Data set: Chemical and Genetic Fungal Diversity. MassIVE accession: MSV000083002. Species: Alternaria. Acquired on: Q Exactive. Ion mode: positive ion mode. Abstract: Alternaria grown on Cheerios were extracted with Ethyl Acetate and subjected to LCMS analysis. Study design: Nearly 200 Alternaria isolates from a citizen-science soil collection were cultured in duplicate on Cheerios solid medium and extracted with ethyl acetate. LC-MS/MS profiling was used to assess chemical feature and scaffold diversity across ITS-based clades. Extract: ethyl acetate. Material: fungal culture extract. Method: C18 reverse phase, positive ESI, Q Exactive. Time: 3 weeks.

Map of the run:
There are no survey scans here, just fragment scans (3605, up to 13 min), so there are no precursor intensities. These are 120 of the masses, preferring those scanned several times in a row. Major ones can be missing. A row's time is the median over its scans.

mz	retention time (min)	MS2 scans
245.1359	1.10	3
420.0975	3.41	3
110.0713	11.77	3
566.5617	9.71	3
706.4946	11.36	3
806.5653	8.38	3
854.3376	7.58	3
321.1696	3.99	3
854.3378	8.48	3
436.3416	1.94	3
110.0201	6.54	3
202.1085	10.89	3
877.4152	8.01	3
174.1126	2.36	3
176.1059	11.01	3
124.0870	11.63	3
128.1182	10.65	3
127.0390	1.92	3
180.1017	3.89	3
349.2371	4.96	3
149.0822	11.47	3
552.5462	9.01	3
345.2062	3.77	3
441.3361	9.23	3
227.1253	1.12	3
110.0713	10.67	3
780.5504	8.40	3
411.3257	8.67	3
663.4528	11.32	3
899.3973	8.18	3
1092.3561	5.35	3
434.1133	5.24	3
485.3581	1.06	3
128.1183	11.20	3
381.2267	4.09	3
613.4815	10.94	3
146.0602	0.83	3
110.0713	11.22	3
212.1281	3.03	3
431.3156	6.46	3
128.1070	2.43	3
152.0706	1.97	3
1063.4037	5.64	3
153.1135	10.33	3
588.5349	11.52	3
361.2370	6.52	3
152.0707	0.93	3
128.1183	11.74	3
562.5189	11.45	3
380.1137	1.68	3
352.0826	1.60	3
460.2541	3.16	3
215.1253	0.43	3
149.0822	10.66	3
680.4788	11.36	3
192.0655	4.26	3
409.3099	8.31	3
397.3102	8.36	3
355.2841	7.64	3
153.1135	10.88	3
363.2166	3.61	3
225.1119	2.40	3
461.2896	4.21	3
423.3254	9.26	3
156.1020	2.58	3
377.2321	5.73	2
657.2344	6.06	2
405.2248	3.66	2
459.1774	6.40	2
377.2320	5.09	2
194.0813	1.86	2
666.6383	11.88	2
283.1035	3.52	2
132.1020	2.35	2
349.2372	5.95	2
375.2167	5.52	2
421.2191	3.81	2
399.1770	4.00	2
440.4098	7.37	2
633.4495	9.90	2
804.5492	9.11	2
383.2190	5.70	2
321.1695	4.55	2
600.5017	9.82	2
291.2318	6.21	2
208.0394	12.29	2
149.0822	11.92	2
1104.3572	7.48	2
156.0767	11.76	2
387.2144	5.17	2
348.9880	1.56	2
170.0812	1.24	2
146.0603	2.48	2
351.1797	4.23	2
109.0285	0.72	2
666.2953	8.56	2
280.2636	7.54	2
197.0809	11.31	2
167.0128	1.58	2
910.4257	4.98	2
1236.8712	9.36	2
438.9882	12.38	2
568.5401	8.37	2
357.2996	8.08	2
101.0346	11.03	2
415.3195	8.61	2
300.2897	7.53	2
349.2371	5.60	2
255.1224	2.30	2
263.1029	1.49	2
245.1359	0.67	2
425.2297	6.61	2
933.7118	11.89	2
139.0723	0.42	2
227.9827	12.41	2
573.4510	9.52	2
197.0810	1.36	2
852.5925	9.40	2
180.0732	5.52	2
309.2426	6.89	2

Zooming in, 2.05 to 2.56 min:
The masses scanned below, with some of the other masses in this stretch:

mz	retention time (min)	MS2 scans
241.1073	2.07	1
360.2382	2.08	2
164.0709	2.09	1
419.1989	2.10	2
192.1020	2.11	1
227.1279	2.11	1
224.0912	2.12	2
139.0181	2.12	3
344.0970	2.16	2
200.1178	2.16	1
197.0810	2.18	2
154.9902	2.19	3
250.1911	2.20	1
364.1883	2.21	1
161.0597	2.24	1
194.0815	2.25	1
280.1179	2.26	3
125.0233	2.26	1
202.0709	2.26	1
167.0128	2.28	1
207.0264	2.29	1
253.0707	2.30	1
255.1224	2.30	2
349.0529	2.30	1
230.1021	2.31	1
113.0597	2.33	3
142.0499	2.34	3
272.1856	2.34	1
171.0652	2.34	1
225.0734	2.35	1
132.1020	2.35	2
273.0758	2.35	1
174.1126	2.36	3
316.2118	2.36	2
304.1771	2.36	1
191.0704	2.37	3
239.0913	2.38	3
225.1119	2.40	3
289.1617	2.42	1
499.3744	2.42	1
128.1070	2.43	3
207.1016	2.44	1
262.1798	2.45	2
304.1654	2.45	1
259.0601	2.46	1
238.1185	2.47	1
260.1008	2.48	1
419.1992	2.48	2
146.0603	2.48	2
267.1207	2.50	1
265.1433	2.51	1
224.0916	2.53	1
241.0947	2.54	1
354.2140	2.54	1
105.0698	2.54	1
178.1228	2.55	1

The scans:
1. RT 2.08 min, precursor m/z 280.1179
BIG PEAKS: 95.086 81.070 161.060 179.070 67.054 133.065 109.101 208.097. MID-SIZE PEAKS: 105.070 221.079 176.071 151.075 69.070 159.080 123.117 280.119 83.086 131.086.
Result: Neutral losses: C5H7NO3 to 151.075. Assigned ions: 161.060 C10H9O2+, 95.086 C7H11+, 81.070 C6H9+. Likely formula C14H17NO5 ([M+H]+, ion C14H18NO5+).
Candidates for C14H17NO5 [M+H]+, with the chance of each:
C=C1C(O)C2(C(=O)N1OC)C(=CCC)C=CC(=O)C2O (0.43)
CCC=C1C=CC(=O)C(O)C12C(=O)N(OC)C1(C)OC21 (0.07)
other (0.50)

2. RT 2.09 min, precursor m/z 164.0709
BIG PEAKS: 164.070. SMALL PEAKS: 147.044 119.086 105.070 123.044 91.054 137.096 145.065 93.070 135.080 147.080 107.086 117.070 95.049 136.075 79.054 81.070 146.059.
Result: Neutral losses: NH3 to 147.044, H2O to 146.059, CO to 136.075. Ion formula probably C9H10NO2+.

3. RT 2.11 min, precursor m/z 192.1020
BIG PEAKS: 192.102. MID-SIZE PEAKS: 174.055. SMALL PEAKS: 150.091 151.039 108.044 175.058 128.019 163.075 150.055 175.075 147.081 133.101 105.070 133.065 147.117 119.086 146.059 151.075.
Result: Neutral losses: C2H2O to 150.091. Composition C11H14NO2+; not identified further. This scan alone may not settle the call.

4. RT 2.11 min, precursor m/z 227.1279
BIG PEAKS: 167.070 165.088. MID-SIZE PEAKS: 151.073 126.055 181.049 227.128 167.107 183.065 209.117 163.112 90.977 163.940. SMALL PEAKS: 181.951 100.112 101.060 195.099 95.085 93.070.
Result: Neutral losses: H2O to 209.117, C2H4O2 to 167.107, CH2O2 + H2O to 163.112, C5H8O4 to 95.085. Likely formula C12H18O4 ([M+H]+, ion C12H19O4+). This scan alone may not settle the call.

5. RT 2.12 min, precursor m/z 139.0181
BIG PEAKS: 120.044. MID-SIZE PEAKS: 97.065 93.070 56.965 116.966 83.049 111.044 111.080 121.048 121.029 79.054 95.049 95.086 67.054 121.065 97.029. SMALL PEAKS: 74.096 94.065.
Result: No confident formula. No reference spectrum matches.

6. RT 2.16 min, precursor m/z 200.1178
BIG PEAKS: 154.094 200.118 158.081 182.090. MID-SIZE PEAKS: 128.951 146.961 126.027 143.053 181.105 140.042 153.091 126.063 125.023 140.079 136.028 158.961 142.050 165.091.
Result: No confident formula. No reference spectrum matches.

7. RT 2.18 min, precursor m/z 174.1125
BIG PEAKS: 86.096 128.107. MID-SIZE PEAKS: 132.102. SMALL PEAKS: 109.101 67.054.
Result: Neutral losses: C2H2O to 132.102, CH2O2 to 128.107. Assigned product ions: 128.107 C7H14NO+, 86.096 C5H12N+. [M+H]+ of C8H15NO3; a weak lead is N-acetyl-l-leucine, CC(=O)NC(CC(C)C)C(=O)O or something close to it. Likely class: Carboxylic acids and derivatives.

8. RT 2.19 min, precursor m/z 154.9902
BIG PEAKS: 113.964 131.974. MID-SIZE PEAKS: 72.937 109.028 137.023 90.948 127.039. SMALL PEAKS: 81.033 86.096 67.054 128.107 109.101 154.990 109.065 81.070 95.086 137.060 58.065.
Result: Likely iron adduct ion: FeC4H7N2O+.

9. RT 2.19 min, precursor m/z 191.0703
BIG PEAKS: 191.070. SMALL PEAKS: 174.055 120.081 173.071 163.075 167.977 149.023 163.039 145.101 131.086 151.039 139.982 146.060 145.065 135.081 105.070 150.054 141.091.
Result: Likely calcium adduct ion: CaC5H15N2O3+.

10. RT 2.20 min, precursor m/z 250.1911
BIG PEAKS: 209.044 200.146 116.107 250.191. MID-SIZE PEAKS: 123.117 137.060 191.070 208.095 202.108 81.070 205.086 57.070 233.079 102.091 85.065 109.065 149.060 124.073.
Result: Ion formula probably C14H24N3O+. Another ion of the same compound would help confirm this.

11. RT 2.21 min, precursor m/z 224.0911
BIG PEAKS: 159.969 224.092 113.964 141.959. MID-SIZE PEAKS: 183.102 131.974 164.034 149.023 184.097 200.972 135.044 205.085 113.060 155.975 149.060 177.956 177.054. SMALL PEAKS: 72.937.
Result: Neutral losses: C2H5NO2 to 149.060. Composition C11H14NO4+; not identified further. This scan alone may not settle the call.

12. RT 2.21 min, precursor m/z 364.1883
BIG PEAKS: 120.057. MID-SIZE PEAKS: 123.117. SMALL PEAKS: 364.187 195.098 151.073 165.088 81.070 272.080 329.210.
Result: Peaks explained: 123.117 C9H15+, 120.057 C5H11ClN+, 81.070 C6H9+. Likely formula C17H30ClNO5 ([M+H]+, ion C17H31ClNO5+).
Candidates for C17H30ClNO5 [M+H]+, with the chance of each:
CC1(C)CC(OC(=O)CCC(=O)OCCO)CC(C)(C)N1CCCl (in silico) (0.18)
other (0.82)

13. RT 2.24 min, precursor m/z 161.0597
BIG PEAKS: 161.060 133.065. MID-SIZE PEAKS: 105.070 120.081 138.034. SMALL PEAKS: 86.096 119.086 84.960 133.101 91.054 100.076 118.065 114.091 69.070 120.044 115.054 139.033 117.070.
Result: Neutral losses: CO to 133.065. Small ions: 114.091 C6H12NO+, 105.070 C8H9+, 100.076 C5H10NO+, 91.054 C7H7+, 86.096 C5H12N+. No confident formula. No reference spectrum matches.

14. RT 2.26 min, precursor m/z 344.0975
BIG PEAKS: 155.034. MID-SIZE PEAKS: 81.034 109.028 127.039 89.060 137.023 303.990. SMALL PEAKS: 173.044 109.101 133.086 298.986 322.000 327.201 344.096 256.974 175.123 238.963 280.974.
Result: Fragments: 155.034 C7H7O4+, 81.034 C5H5O+. Likely formula C14H14O9 ([M+NH4]+, ion C14H18NO9+).

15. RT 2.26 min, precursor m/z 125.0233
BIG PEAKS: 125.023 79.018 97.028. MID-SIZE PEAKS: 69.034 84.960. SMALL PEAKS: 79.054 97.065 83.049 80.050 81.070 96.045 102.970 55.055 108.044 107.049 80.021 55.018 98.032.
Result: Neutral losses: CO to 97.028, CH2O2 to 79.018. Assigned product ions: 97.028 C5H5O2+, 79.018 C5H3O+, 69.034 C4H5O+, 55.018 C3H3O+. Likely formula C6H4O3 ([M+H]+, ion C6H5O3+).
Candidates for C6H4O3 [M+H]+, with the chance of each:
2,5-Furandicarboxaldehyde, O=Cc1ccc(C=O)o1 (0.05)
6-oxopyran-3-carbaldehyde, O=Cc1ccc(=O)oc1 (0.04)
2-(5-oxofuran-2-ylidene)acetaldehyde, O=CC=C1C=CC(=O)O1 (0.04)
7,8-dioxabicyclo[4.2.0]octa-1,3,5-trien-2-ol, Oc1cccc2ooc12 (0.03)
other (0.84)

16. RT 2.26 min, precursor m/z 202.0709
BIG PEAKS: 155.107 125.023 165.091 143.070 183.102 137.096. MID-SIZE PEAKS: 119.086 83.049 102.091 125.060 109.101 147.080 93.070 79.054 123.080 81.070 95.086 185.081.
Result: Peaks explained: 143.070 C7H11O3+, 125.023 C6H5O3+, 83.049 C5H7O+. Ion formula probably C8H12NO5+.

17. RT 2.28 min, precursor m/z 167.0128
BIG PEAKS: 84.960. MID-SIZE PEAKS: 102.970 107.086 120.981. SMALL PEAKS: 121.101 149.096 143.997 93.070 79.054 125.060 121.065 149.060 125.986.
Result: Likely calcium adduct ion: CaC5H7N2O2+. This scan alone may not settle the call.

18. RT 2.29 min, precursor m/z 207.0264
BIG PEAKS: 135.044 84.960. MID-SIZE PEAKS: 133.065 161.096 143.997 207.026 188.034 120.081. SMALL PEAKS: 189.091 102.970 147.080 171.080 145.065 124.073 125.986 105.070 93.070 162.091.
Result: No confident formula. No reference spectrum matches.

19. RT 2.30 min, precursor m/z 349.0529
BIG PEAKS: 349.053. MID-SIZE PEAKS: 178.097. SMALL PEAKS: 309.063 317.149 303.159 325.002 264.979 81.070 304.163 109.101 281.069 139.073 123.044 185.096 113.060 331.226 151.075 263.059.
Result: Ion formula probably C14H14NaO9+. Another ion of the same compound would help confirm this.

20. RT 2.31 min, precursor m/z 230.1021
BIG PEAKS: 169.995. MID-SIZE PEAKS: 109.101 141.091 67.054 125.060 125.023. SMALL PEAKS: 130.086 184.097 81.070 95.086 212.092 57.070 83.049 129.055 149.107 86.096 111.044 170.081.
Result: Neutral losses: H2O to 212.092, CH2O2 to 184.097. Peaks explained: 141.091 C8H13O2+, 109.101 C8H13+, 67.054 C5H7+. Ion formula probably C10H16NO5+.

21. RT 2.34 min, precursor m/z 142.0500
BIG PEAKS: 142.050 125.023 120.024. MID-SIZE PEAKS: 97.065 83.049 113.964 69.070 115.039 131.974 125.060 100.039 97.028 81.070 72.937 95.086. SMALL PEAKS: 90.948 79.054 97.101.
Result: Neutral losses: NH3 to 125.023, HCN to 115.039, C2H2O to 100.039, CH3NO to 97.028. Composition C6H8NO3+; not identified further. This scan alone may not settle the call.

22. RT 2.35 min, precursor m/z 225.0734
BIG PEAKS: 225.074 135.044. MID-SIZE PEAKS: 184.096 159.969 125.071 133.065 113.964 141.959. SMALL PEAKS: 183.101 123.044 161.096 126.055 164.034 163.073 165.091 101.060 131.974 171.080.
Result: Ion formula probably C9H14NaO5+. This scan alone may not settle the call.

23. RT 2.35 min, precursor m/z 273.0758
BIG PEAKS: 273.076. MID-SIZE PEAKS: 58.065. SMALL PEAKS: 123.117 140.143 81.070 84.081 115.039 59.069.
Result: Ion formula probably C15H13O5+.

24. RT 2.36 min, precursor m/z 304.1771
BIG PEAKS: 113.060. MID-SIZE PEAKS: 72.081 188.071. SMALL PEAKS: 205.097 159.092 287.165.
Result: Fragments: 188.071 C11H10NO2+, 113.060 C6H9O2+. Likely C=C(C)C(=O)OCCOCCOCCOC(=O)C(=C)C (C14H22O6, [M+NH4]+).
Candidates for C14H22O6 [M+NH4]+, with the chance of each:
C=C(C)C(=O)OCCOCCOCCOC(=O)C(=C)C (0.71)
other (0.29)

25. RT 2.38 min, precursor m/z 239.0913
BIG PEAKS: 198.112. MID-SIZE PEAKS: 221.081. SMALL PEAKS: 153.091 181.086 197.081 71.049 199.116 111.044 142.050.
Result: Neutral losses: H2O to 221.081, C3H2O3 to 153.091. Assigned product ions: 221.081 C12H13O4+, 197.081 C10H13O4+, 181.086 C10H13O3+, 153.091 C9H13O2+. Likely formula C12H14O5 ([M+H]+, ion C12H15O5+). Some main peaks are unassigned, so the spectrum may be mixed.

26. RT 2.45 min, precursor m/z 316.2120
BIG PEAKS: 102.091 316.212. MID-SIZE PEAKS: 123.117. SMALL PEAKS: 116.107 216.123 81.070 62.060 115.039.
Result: Peaks explained: 216.123 C10H18NO4+, 123.117 C9H15+, 116.107 C6H14NO+, 102.091 C5H12NO+. [M+H]+ of C16H29NO5; a weak lead is COC(=O)CCC(=O)OCCN1C(C)(C)CC(O)CC1(C)C or something close to it. Likely class: Fatty Acyls.
Candidates for C16H29NO5 [M+H]+, with the chance of each:
COC(=O)CCC(=O)OCCN1C(C)(C)CC(O)CC1(C)C (0.21)
C=C(CC(=O)OC)OOCCN1C(C)(C)CC(O)CC1(C)C (0.06)
COC(=O)CCC(=O)OCCN1C(C)(C)CCC(O)C1(C)C (0.05)
COC(=O)CCC(=O)OC1CC(C)(C)N(CCO)C(C)(C)C1 (in silico) (0.03)
other (0.65)

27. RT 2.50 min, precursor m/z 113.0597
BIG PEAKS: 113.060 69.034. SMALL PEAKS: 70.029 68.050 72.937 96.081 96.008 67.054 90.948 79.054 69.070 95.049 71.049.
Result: Peaks explained: 69.070 C5H9+, 69.034 C4H5O+, 67.054 C5H7+. Composition C6H9O2+; not identified further. May be an in-source fragment.

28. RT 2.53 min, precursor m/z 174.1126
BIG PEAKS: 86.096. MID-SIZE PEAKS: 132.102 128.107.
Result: [M+H]+, C8H15NO3, CC(=O)NC(CC(C)C)C(=O)O, N-acetyl-l-leucine [level 2] Isomers are not excluded. (Organic acids and derivatives > Carboxylic acids and derivatives)

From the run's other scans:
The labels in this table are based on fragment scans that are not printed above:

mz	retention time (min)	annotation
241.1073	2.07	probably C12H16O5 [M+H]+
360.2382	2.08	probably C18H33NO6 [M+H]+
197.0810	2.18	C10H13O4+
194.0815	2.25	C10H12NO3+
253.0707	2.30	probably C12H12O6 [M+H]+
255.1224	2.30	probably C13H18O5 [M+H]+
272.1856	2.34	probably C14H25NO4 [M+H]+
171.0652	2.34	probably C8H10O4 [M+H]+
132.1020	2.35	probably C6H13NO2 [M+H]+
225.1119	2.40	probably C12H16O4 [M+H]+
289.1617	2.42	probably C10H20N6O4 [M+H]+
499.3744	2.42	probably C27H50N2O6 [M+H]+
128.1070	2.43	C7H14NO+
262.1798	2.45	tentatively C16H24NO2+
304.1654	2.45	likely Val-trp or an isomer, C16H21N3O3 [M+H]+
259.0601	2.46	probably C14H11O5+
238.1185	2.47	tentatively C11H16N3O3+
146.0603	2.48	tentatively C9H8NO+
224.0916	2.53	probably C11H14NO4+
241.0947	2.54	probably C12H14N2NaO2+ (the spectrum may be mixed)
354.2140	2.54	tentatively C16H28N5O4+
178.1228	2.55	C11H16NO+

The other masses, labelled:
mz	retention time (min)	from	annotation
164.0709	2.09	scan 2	tentatively C9H10NO2+
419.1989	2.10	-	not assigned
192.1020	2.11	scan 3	probably C11H14NO2+
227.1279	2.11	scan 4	probably C12H18O4 [M+H]+
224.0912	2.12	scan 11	probably C11H14NO4+
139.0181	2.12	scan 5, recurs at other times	not assigned (perhaps background, or a peak's tail)
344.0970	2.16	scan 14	probably C14H14O9 [M+NH4]+
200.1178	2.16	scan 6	not assigned
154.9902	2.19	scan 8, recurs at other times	probably an iron adduct ion (perhaps background, or a peak's tail)
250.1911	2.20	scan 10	tentatively C14H24N3O+
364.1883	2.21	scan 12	probably C17H30ClNO5 [M+H]+
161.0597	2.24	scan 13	not assigned
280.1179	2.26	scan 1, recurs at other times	probably C14H17NO5 [M+H]+ (perhaps background, or a peak's tail)
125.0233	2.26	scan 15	probably C6H4O3 [M+H]+
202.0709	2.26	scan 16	tentatively C8H12NO5+
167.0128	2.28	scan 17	probably a calcium adduct ion
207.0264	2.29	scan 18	not assigned
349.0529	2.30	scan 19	tentatively C14H14NaO9+
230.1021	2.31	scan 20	tentatively C10H16NO5+
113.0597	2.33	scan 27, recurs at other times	C6H9O2+ (perhaps background, or a peak's tail)
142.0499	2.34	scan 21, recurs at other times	probably C6H8NO3+ (perhaps background, or a peak's tail)
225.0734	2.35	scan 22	tentatively C9H14NaO5+
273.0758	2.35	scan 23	tentatively C15H13O5+
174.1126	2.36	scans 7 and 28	putatively N-acetyl-l-leucine or an isomer, C8H15NO3 [M+H]+
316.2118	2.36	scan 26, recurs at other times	tentatively COC(=O)CCC(=O)OCCN1C(C)(C)CC(O)CC1(C)C or an isomer, C16H29NO5 [M+H]+, usually a lab contaminant (perhaps background, or a peak's tail)
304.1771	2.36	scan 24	likely C=C(C)C(=O)OCCOCCOCCOC(=O)C(=C)C, C14H22O6 [M+NH4]+, usually a lab contaminant
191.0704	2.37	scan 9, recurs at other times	probably a calcium adduct ion (perhaps background, or a peak's tail)
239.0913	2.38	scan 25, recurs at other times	probably C12H14O5 [M+H]+ (the spectrum may be mixed) (perhaps background, or a peak's tail)
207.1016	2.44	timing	probably [M+H-H2O]+ of the molecule that gives 225.1119 (C12H16O4)
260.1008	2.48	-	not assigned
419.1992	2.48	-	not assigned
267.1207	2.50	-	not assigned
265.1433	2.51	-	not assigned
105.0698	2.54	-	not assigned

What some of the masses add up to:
- At 2.40 min, 2 masses probably come from one molecule, C12H16O4: 225.1119 [M+H]+ and 207.1016 [M+H-H2O]+.